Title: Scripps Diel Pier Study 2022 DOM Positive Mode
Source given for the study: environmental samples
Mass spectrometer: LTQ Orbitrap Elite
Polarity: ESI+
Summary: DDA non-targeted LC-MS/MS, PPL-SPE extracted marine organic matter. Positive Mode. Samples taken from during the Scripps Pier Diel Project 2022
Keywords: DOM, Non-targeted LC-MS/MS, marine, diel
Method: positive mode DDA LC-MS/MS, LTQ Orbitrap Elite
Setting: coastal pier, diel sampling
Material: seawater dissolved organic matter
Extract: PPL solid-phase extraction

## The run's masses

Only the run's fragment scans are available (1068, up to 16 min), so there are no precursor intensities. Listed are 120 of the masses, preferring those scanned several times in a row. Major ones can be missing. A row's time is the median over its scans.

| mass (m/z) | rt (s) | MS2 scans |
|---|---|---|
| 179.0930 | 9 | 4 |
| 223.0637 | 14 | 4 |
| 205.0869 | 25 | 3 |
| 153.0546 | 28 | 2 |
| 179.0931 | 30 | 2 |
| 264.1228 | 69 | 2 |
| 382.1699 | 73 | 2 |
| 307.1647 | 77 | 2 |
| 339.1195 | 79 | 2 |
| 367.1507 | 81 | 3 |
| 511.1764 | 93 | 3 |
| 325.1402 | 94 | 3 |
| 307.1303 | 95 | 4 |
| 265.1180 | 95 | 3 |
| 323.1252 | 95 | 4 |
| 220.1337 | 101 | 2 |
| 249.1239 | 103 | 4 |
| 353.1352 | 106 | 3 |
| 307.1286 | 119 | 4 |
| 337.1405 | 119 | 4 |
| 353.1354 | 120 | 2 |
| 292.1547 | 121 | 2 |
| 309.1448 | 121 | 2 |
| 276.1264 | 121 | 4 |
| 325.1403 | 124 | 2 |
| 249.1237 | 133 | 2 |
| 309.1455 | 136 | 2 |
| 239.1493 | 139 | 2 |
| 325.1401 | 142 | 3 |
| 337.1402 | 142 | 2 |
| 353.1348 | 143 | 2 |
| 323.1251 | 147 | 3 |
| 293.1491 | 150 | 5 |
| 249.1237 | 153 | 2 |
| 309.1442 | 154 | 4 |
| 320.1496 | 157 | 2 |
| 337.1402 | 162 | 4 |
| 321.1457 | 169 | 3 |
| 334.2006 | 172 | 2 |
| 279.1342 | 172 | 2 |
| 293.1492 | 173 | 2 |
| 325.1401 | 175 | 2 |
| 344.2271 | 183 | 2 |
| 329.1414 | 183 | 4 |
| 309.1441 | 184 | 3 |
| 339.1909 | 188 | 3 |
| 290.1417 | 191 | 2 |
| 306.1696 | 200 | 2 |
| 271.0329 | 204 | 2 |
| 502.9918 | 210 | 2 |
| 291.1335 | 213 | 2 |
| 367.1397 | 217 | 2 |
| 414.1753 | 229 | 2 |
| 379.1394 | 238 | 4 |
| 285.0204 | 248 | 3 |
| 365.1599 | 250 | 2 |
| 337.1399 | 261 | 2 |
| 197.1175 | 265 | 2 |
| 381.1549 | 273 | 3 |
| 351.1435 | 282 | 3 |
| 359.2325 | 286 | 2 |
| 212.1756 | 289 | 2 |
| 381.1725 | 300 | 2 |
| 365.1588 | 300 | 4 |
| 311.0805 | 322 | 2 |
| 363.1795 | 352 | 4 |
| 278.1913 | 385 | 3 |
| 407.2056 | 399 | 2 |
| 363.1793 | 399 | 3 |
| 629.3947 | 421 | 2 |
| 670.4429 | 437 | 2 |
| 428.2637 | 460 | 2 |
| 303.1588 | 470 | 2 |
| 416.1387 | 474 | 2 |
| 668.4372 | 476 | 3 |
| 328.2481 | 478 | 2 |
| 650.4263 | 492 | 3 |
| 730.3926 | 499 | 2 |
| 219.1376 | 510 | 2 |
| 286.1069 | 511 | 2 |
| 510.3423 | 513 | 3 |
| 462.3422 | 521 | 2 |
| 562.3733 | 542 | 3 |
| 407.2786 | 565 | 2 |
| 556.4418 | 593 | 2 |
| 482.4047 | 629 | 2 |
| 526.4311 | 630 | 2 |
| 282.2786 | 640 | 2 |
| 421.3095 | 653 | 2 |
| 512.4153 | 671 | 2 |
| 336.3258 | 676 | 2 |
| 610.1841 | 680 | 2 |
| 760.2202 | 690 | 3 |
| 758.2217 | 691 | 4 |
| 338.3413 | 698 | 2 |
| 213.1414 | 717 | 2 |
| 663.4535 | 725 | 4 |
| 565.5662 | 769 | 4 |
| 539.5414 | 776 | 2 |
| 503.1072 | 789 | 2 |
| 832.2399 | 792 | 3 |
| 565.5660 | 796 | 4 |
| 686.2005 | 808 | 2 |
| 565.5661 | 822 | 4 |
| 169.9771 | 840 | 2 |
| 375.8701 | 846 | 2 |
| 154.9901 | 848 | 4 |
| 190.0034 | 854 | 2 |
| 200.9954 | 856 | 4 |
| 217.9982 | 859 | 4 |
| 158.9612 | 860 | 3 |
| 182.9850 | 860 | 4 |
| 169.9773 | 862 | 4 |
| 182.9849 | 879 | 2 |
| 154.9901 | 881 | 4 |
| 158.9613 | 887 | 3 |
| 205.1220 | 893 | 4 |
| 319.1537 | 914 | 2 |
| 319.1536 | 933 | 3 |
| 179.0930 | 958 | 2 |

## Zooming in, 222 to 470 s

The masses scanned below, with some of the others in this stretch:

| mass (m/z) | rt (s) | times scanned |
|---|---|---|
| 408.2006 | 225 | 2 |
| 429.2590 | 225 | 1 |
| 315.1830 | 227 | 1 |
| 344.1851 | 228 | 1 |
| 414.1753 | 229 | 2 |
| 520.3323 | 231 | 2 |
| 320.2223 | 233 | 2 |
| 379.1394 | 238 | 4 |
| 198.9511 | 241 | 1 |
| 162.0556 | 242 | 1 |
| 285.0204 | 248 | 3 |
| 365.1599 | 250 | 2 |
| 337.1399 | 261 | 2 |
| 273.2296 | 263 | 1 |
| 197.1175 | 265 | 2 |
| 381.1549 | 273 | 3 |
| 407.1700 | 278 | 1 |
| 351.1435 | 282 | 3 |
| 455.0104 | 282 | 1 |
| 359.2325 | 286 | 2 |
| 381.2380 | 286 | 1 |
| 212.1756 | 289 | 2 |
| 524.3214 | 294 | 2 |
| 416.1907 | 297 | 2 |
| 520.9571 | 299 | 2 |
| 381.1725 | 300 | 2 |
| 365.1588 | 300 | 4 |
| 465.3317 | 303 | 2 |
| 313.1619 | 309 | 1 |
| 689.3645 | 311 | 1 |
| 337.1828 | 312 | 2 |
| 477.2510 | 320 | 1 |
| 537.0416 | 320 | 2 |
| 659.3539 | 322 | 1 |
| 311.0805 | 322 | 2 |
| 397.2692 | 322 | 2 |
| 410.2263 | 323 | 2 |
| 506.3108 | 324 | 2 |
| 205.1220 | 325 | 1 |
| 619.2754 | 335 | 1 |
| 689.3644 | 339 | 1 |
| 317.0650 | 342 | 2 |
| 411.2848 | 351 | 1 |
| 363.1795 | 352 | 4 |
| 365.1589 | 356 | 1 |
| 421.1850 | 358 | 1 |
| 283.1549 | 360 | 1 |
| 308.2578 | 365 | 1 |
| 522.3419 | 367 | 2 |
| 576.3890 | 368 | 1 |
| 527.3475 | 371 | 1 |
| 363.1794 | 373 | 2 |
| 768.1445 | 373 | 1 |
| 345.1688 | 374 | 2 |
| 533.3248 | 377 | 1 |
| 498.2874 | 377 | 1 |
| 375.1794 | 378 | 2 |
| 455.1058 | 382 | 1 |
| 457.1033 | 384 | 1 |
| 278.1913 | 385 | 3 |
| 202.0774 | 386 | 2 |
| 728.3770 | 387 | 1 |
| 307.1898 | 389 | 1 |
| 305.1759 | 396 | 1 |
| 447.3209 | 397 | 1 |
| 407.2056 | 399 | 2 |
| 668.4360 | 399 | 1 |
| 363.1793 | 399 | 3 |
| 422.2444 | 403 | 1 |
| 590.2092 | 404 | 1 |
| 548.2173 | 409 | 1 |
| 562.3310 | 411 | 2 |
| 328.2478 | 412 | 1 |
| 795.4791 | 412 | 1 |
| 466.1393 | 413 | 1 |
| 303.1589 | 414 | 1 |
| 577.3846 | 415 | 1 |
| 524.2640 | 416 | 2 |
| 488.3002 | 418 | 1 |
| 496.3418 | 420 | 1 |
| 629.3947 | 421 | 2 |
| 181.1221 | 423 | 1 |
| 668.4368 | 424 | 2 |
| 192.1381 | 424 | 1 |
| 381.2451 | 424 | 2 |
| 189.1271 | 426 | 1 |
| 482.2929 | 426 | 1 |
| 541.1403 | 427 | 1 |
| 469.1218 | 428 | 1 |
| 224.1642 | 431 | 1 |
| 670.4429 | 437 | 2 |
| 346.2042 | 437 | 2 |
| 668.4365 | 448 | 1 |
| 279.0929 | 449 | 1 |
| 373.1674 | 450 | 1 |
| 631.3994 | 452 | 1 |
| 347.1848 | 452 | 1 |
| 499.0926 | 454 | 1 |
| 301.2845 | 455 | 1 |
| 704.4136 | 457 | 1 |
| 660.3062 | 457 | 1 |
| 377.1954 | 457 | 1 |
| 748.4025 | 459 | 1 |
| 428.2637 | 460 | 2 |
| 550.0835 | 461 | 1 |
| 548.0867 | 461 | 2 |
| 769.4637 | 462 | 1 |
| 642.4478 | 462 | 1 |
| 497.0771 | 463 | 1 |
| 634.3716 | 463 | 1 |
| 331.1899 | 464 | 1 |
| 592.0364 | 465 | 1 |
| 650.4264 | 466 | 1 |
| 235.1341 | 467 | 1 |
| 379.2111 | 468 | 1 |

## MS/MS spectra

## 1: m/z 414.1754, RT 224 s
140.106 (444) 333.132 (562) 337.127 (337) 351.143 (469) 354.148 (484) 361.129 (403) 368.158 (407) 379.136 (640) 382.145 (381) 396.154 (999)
Best ion formula, uncertain: C19H28NO9+.

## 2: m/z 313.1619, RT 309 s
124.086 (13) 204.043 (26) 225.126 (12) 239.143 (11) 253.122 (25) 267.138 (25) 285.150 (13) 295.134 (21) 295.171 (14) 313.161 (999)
Small ions: 124.086 C6H10N3+.

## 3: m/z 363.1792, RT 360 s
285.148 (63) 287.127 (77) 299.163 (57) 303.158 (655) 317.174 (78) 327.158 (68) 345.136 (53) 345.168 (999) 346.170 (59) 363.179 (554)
Ion C20H27O6+, likely [M+H]+ of C20H26O6; structure open. (p = 0.98).
Assigned peaks:
285.148 = C18H21O3+ (C2H6O3 lost)
287.127 = C17H19O4+ (C3H8O2 lost)
299.163 = C19H23O3+ (CH2O2 + H2O lost)
303.158 = C18H23O4+ (C2H4O2 lost)
317.174 = C19H25O4+ (CH2O2 lost)
327.158 = C20H23O4+ (2 H2O lost)
345.168 = C20H25O5+ (H2O lost)
363.179 = precursor

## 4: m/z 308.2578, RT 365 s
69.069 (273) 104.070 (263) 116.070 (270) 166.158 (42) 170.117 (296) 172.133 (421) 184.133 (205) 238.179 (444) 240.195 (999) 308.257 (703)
The ion is C19H34NO2+. (p = 1.00).
Assigned peaks:
69.069 = C5H9+
104.070 = C4H10NO2+
116.070 = C5H10NO2+
166.158 = C11H20N+
170.117 = C9H16NO2+
172.133 = C9H18NO2+
184.133 = C10H18NO2+
238.179 = C14H24NO2+ (C5H10 lost)
240.195 = C14H26NO2+ (C5H8 lost)
308.257 = precursor

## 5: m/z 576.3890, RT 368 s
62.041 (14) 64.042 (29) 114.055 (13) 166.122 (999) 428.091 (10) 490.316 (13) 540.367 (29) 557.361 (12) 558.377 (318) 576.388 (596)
Best ion formula, uncertain: C33H54NO7+. (p = 0.76).
Assigned peaks:
166.122 = C10H16NO+
558.377 = C33H52NO6+ (H2O lost)
576.388 = precursor

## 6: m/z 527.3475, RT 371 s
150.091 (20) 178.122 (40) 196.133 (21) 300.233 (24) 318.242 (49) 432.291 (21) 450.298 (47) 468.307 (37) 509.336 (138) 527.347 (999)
The ion is C31H47N2O5+. (p = 0.99).
Assigned peaks:
150.091 = C9H12NO+
178.122 = C11H16NO+
196.133 = C11H18NO2+
318.242 = C20H32NO2+
450.298 = C29H40NO3+ (C2H7NO2 lost)
468.307 = C29H42NO4+ (C2H5NO lost)
509.336 = C31H45N2O4+ (H2O lost)
527.347 = precursor

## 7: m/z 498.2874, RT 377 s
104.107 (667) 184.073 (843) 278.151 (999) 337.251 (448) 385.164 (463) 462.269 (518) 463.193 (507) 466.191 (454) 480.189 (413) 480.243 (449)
Small ions: 104.107 C5H14NO+.

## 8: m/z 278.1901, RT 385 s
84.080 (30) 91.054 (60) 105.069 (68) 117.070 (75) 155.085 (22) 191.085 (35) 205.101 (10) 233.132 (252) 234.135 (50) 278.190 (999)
The ion is C20H24N+. (p = 1.00). Class: Dibenzocycloheptenes.
Assigned peaks:
84.080 = C5H10N+
91.054 = C7H7+
105.069 = C8H9+
117.070 = C9H9+
155.085 = C12H11+
191.085 = C15H11+ (C5H13N lost)
233.132 = C18H17+ (C2H7N lost)
278.190 = precursor

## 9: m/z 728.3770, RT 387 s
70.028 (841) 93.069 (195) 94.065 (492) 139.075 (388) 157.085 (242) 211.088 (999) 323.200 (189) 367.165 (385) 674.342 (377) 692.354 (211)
Losses from the precursor: 2 H2O to 692.354, 3 H2O to 674.342. Small ions: 157.085 C8H13O3+, 139.075 C8H11O2+, 94.065 C6H8N+, 93.069 C7H9+, 70.028 C3H4NO+.

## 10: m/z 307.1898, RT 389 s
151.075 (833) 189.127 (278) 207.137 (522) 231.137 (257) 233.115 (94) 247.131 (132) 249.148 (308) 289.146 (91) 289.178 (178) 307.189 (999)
The ion is C18H27O4+. (p = 0.98).
Assigned peaks:
151.075 = C9H11O2+
189.127 = C13H17O+
207.137 = C13H19O2+
231.137 = C15H19O2+ (C3H8O2 lost)
233.115 = C14H17O3+ (C4H10O lost)
247.131 = C15H19O3+ (C3H8O lost)
249.148 = C15H21O3+ (C3H6O lost)
289.178 = C18H25O3+ (H2O lost)
307.189 = precursor

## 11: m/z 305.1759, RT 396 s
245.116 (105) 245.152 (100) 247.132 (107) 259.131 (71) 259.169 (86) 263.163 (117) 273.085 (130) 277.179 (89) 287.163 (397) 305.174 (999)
The ion is C18H25O4+. (p = 1.00).
Assigned peaks:
245.116 = C15H17O3+ (C3H8O lost)
245.152 = C16H21O2+ (C2H4O2 lost)
247.132 = C15H19O3+ (C3H6O lost)
259.131 = C16H19O3+ (C2H6O lost)
259.169 = C17H23O2+ (CH2O2 lost)
263.163 = C16H23O3+ (C2H2O lost)
277.179 = C17H25O3+ (CO lost)
287.163 = C18H23O3+ (H2O lost)
305.174 = precursor

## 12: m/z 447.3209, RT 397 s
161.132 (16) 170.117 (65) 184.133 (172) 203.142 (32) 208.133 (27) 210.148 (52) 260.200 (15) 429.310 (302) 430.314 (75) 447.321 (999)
The ion is C26H43N2O4+. (p = 1.00).
Assigned peaks:
161.132 = C12H17+
170.117 = C9H16NO2+
184.133 = C10H18NO2+
203.142 = C14H19O+
208.133 = C12H18NO2+
210.148 = C12H20NO2+
260.200 = C17H26NO+
429.310 = C26H41N2O3+ (H2O lost)
447.321 = precursor

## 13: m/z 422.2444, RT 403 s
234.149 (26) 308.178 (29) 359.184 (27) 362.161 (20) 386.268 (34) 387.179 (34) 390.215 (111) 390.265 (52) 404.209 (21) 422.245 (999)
No annotation.

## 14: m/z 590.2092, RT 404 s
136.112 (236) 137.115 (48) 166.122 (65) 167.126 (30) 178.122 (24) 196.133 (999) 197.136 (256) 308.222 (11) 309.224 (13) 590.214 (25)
Small ions: 166.122 C10H16NO+, 136.112 C9H14N+.

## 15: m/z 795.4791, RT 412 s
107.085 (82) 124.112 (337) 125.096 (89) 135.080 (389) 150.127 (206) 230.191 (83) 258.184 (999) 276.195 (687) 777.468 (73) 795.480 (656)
Small ions: 150.127 C10H16N+, 135.080 C9H11O+, 125.096 C8H13O+, 124.112 C8H14N+, 107.085 C8H11+.

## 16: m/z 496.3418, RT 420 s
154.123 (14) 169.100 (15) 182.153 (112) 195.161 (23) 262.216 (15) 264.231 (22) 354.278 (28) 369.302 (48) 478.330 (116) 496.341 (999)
The ion is C31H46NO4+. (p = 0.94).
Assigned peaks:
154.123 = C9H16NO+
169.100 = C13H13+
182.153 = C11H20NO+
262.216 = C17H28NO+
264.231 = C17H30NO+
354.278 = C24H36NO+
369.302 = C25H39NO+•
478.330 = C31H44NO3+ (H2O lost)
496.341 = precursor

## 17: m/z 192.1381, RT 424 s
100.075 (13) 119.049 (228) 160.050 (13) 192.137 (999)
The ion is C12H18NO+. (p = 1.00). Class: Benzene and substituted derivatives.
Assigned peaks:
100.075 = C5H10NO+ (C7H8 lost)
119.049 = C8H7O+ (C4H11N lost)
192.137 = precursor

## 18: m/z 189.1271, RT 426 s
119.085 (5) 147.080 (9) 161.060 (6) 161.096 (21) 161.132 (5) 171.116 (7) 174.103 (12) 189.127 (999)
The ion is C13H17O+. (p = 0.91).
Assigned peaks:
119.085 = C9H11+ (C4H6O lost)
147.080 = C10H11O+ (C3H6 lost)
161.096 = C11H13O+ (C2H4 lost)
161.132 = C12H17+ (CO lost)
171.116 = C13H15+ (H2O lost)
174.103 = C12H14O+•
189.127 = precursor

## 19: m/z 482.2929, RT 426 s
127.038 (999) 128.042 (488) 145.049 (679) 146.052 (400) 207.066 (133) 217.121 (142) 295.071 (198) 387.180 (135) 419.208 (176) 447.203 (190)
Small ions: 145.049 C6H9O4+, 127.038 C6H7O3+.

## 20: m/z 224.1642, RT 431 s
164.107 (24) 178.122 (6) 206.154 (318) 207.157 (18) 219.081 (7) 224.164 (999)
Ion C13H22NO2+, likely [M+H]+ of C13H21NO2; structure open. (p = 0.87).
Assigned peaks:
164.107 = C10H14NO+ (C3H8O lost)
206.154 = C13H20NO+ (H2O lost)
224.164 = precursor

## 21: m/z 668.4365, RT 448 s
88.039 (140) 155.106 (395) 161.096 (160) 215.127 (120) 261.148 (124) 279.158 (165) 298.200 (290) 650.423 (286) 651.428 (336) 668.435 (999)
Best ion formula, uncertain: C36H62NO10+. A better scan would help confirm this. (p = 0.78).
Assigned peaks:
88.039 = C3H6NO2+
155.106 = C9H15O2+
161.096 = C11H13O+
215.127 = C11H19O4+
261.148 = C16H21O3+
279.158 = C16H23O4+
298.200 = C16H28NO4+
650.423 = C36H60NO9+ (H2O lost)
668.435 = precursor

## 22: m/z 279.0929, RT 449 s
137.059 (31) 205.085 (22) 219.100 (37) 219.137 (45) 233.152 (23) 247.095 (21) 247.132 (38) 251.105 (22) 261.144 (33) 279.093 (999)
Small ions: 137.059 C8H9O2+.

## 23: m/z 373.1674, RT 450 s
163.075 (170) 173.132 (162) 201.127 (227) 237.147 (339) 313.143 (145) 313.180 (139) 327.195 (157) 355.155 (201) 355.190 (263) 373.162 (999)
Losses from the precursor: H2O to 355.155. Small ions: 173.132 C13H17+.

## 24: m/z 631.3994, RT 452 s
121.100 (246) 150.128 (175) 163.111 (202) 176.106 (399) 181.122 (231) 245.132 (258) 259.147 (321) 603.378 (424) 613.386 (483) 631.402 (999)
Losses from the precursor: H2O to 613.386. Small ions: 163.111 C11H15O+, 121.100 C9H13+.

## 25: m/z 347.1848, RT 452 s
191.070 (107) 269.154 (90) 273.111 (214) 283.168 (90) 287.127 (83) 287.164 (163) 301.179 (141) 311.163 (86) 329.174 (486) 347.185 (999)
The ion is C20H27O5+. (p = 0.99).
Assigned peaks:
191.070 = C11H11O3+
273.111 = C16H17O4+ (C4H10O lost)
283.168 = C19H23O2+ (CH2O2 + H2O lost)
287.127 = C17H19O4+ (C3H8O lost)
287.164 = C18H23O3+ (C2H4O2 lost)
301.179 = C19H25O3+ (CH2O2 lost)
311.163 = C20H23O3+ (2 H2O lost)
329.174 = C20H25O4+ (H2O lost)
347.185 = precursor

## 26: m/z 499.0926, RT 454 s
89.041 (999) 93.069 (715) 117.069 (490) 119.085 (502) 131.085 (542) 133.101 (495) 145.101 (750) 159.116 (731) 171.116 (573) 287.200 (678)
Small ions: 171.116 C13H15+, 159.116 C12H15+, 145.101 C11H13+, 133.101 C10H13+, 131.085 C10H11+, 119.085 C9H11+, 117.069 C9H9+, 93.069 C7H9+.

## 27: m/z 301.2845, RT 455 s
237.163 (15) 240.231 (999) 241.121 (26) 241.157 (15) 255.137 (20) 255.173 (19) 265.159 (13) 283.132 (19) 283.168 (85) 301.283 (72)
Ion C17H37N2O2+, likely [M+H]+ of C17H36N2O2; structure open. (p = 0.86).
Chance of each structure for C17H36N2O2 [M+H]+:
lauramidopropyl dimethylamine oxide, CCCCCCCCCCCC(=O)NCCC[N+](C)(C)[O-], p=0.49
not listed, p=0.51
Assigned peaks:
240.231 = C15H30NO+ (C2H7NO lost)
301.283 = precursor

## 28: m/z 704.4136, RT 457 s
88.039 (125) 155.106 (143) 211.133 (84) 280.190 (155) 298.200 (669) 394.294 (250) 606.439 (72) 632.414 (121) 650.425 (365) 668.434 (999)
Losses from the precursor: HCl to 668.434. Small ions: 155.106 C9H15O2+, 88.039 C3H6NO2+.

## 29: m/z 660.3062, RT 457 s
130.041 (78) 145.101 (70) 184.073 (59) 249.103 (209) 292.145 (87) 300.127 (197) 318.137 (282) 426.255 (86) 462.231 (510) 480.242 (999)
Losses from the precursor: C6H12O6 to 480.242. Small ions: 145.101 C11H13+.

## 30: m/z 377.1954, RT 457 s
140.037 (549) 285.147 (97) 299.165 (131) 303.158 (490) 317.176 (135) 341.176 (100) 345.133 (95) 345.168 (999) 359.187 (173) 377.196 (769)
Ion C21H29O6+, likely [M+H]+ of C21H28O6; structure open. A better scan would help confirm this. (p = 0.83).
Assigned peaks:
285.147 = C18H21O3+ (C3H8O3 lost)
303.158 = C18H23O4+ (C3H6O2 lost)
345.168 = C20H25O5+ (CH4O lost)
377.196 = precursor

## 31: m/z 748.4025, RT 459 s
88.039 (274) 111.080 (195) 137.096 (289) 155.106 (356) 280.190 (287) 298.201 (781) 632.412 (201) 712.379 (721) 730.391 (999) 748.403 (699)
Losses from the precursor: H2O to 730.391, 2 H2O to 712.379. Small ions: 155.106 C9H15O2+, 137.096 C9H13O+, 111.080 C7H11O+, 88.039 C3H6NO2+.

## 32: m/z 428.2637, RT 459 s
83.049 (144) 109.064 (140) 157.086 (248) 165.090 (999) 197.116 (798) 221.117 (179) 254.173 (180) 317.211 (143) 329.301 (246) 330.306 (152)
Ion C22H38NO7+, likely [M+H]+ of C22H37NO7; structure open. (p = 0.85).
Assigned peaks:
83.049 = C5H7O+
109.064 = C7H9O+
157.086 = C8H13O3+
165.090 = C10H13O2+
197.116 = C11H17O3+
221.117 = C13H17O3+
254.173 = C14H24NO3+
317.211 = C20H29O3+

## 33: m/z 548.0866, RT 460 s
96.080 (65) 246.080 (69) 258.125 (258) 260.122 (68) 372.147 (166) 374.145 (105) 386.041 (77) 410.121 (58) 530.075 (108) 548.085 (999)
Losses from the precursor: H2O to 530.075. Small ions: 96.080 C6H10N+.

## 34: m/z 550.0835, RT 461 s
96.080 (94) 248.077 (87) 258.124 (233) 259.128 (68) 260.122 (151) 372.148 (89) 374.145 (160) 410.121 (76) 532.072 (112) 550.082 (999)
Losses from the precursor: H2O to 532.072. Small ions: 96.080 C6H10N+.

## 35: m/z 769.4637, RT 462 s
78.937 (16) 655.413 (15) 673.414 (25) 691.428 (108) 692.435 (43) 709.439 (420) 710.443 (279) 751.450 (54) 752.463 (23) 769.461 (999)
Best ion formula, uncertain: C46H66NaO8+. A better scan would help confirm this. (p = 0.78).
Assigned peaks:
691.428 = C44H60NaO5+ (C2H6O3 lost)
692.435 = C44H61NaO5+•
709.439 = C44H62NaO6+ (C2H4O2 lost)
751.450 = C46H64NaO7+ (H2O lost)
769.461 = precursor

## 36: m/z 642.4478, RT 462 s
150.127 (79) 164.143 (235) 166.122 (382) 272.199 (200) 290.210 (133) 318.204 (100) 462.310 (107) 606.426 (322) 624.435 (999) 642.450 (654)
Losses from the precursor: H2O to 624.435. Small ions: 166.122 C10H16NO+, 164.143 C11H18N+, 150.127 C10H16N+.

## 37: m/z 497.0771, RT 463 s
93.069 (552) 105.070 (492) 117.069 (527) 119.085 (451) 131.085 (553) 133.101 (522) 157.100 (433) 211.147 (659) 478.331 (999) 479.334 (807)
Small ions: 157.100 C12H13+, 133.101 C10H13+, 131.085 C10H11+, 119.085 C9H11+, 117.069 C9H9+, 105.070 C8H9+, 93.069 C7H9+.

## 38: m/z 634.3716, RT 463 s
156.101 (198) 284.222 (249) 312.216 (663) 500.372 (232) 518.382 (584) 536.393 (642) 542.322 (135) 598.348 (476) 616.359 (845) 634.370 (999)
Losses from the precursor: H2O to 616.359, 2 H2O to 598.348, H3PO4 to 536.393. Small ions: 156.101 C8H14NO2+.

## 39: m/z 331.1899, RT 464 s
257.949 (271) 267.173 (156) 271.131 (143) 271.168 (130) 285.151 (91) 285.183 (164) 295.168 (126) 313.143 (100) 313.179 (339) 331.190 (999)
The ion is C20H27O4+. (p = 1.00).
Assigned peaks:
267.173 = C19H23O+ (CH2O2 + H2O lost)
271.131 = C17H19O3+ (C3H8O lost)
271.168 = C18H23O2+ (C2H4O2 lost)
285.183 = C19H25O2+ (CH2O2 lost)
295.168 = C20H23O2+ (2 H2O lost)
313.179 = C20H25O3+ (H2O lost)
331.190 = precursor

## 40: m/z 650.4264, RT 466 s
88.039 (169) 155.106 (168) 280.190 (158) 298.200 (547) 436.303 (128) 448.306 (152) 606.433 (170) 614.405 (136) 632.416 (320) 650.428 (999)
Losses from the precursor: CO2 to 606.433. Small ions: 155.106 C9H15O2+, 88.039 C3H6NO2+.

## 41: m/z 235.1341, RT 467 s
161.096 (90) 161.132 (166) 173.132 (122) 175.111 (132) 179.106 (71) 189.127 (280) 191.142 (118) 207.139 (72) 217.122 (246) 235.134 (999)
The ion is C14H19O3+. (p = 0.92).
Assigned peaks:
161.096 = C11H13O+ (C3H6O2 lost)
161.132 = C12H17+ (C2H2O3 lost)
173.132 = C13H17+ (CH2O3 lost)
175.111 = C12H15O+ (C2H4O2 lost)
179.106 = C11H15O2+ (C3H4O lost)
189.127 = C13H17O+ (CH2O2 lost)
191.142 = C13H19O+ (CO2 lost)
217.122 = C14H17O2+ (H2O lost)
235.134 = precursor

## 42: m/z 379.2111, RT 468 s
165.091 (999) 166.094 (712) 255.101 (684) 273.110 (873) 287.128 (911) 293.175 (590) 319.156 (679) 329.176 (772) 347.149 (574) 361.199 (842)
The ion is C21H31O6+. Another ion of the same compound would help confirm this.

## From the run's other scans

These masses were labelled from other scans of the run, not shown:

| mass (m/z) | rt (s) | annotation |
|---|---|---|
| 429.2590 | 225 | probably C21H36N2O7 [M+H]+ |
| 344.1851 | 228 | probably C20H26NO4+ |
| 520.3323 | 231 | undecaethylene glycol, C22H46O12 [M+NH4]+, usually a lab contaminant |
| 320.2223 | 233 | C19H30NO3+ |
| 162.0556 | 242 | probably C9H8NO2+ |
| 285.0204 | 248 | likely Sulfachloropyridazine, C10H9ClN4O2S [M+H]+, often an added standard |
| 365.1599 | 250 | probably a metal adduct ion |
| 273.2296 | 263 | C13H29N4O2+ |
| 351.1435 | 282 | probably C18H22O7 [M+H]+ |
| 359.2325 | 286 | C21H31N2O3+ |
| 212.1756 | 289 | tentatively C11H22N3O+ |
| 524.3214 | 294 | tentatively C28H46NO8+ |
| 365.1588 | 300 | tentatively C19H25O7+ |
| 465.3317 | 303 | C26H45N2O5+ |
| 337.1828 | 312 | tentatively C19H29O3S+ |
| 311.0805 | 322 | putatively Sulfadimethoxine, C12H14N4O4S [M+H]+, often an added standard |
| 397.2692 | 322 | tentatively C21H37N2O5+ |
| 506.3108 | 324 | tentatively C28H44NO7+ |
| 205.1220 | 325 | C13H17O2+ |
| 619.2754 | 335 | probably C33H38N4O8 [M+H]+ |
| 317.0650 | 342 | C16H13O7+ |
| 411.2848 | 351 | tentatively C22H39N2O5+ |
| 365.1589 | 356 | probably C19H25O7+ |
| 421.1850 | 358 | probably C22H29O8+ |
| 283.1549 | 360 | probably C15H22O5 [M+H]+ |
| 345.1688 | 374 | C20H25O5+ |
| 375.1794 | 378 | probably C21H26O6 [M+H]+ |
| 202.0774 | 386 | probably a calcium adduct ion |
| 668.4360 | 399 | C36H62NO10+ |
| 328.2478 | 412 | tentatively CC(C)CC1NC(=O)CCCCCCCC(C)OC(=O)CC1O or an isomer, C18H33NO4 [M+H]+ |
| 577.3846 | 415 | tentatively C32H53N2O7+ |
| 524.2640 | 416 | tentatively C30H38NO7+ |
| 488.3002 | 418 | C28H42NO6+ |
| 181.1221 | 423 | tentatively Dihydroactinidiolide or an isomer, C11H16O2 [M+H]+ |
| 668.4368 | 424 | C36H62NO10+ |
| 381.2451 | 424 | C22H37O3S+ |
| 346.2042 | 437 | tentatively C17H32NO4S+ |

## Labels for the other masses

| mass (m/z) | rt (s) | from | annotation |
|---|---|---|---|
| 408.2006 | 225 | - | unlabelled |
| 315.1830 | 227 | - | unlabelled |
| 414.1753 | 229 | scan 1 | tentatively C19H28NO9+ |
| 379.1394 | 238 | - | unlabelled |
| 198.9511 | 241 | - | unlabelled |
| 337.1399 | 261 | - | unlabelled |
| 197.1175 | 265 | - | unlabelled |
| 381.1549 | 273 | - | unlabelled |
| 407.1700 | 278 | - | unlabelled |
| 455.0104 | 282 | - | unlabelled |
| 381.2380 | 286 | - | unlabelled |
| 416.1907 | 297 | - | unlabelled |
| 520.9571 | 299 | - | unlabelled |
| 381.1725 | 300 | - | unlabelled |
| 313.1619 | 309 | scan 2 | unlabelled |
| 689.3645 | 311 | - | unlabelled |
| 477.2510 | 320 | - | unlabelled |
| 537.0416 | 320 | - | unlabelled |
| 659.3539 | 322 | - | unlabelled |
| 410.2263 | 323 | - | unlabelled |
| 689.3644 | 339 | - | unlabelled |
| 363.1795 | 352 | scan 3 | probably C20H26O6 [M+H]+ |
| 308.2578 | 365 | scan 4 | C19H34NO2+ |
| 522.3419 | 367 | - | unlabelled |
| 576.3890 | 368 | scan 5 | tentatively C33H54NO7+ |
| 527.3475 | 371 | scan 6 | C31H47N2O5+ |
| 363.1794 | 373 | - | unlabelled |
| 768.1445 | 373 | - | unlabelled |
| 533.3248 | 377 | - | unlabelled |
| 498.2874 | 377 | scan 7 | unlabelled |
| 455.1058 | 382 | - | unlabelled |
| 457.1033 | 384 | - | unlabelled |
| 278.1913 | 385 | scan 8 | C20H24N+ |
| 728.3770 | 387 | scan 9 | unlabelled |
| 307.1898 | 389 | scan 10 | C18H27O4+ |
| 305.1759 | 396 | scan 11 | C18H25O4+ |
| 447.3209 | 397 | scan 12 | C26H43N2O4+ |
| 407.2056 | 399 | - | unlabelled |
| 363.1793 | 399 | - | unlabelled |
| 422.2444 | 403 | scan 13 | unlabelled |
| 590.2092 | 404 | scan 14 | unlabelled |
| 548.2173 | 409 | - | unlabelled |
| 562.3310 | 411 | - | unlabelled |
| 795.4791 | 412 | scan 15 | unlabelled |
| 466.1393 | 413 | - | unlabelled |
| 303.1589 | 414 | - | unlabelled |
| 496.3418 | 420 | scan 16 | C31H46NO4+ |
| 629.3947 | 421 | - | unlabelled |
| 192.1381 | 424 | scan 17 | C12H18NO+ |
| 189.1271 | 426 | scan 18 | C13H17O+ |
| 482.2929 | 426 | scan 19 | unlabelled |
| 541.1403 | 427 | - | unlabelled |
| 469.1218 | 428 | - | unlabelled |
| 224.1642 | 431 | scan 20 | probably C13H21NO2 [M+H]+ |
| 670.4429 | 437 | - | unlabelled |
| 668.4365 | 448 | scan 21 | tentatively C36H62NO10+ |
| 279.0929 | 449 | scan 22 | unlabelled |
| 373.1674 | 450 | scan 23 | unlabelled |
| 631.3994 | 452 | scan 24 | unlabelled |
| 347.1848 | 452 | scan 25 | C20H27O5+ |
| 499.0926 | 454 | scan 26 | unlabelled |
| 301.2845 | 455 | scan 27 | probably C17H36N2O2 [M+H]+ |
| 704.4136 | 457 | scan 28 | unlabelled |
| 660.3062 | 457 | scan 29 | unlabelled |
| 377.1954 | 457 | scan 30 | probably C21H28O6 [M+H]+ |
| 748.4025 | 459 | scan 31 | unlabelled |
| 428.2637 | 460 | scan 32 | probably C22H37NO7 [M+H]+ |
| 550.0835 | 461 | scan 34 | unlabelled |
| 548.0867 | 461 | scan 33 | unlabelled |
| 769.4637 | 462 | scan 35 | tentatively C46H66NaO8+ |
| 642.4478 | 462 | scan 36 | unlabelled |
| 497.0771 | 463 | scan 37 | unlabelled |
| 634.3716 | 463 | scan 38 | unlabelled |
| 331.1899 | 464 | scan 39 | C20H27O4+ |
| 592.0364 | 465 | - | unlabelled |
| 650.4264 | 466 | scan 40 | unlabelled |
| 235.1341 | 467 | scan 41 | C14H19O3+ |
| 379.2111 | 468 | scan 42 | probably C21H31O6+ |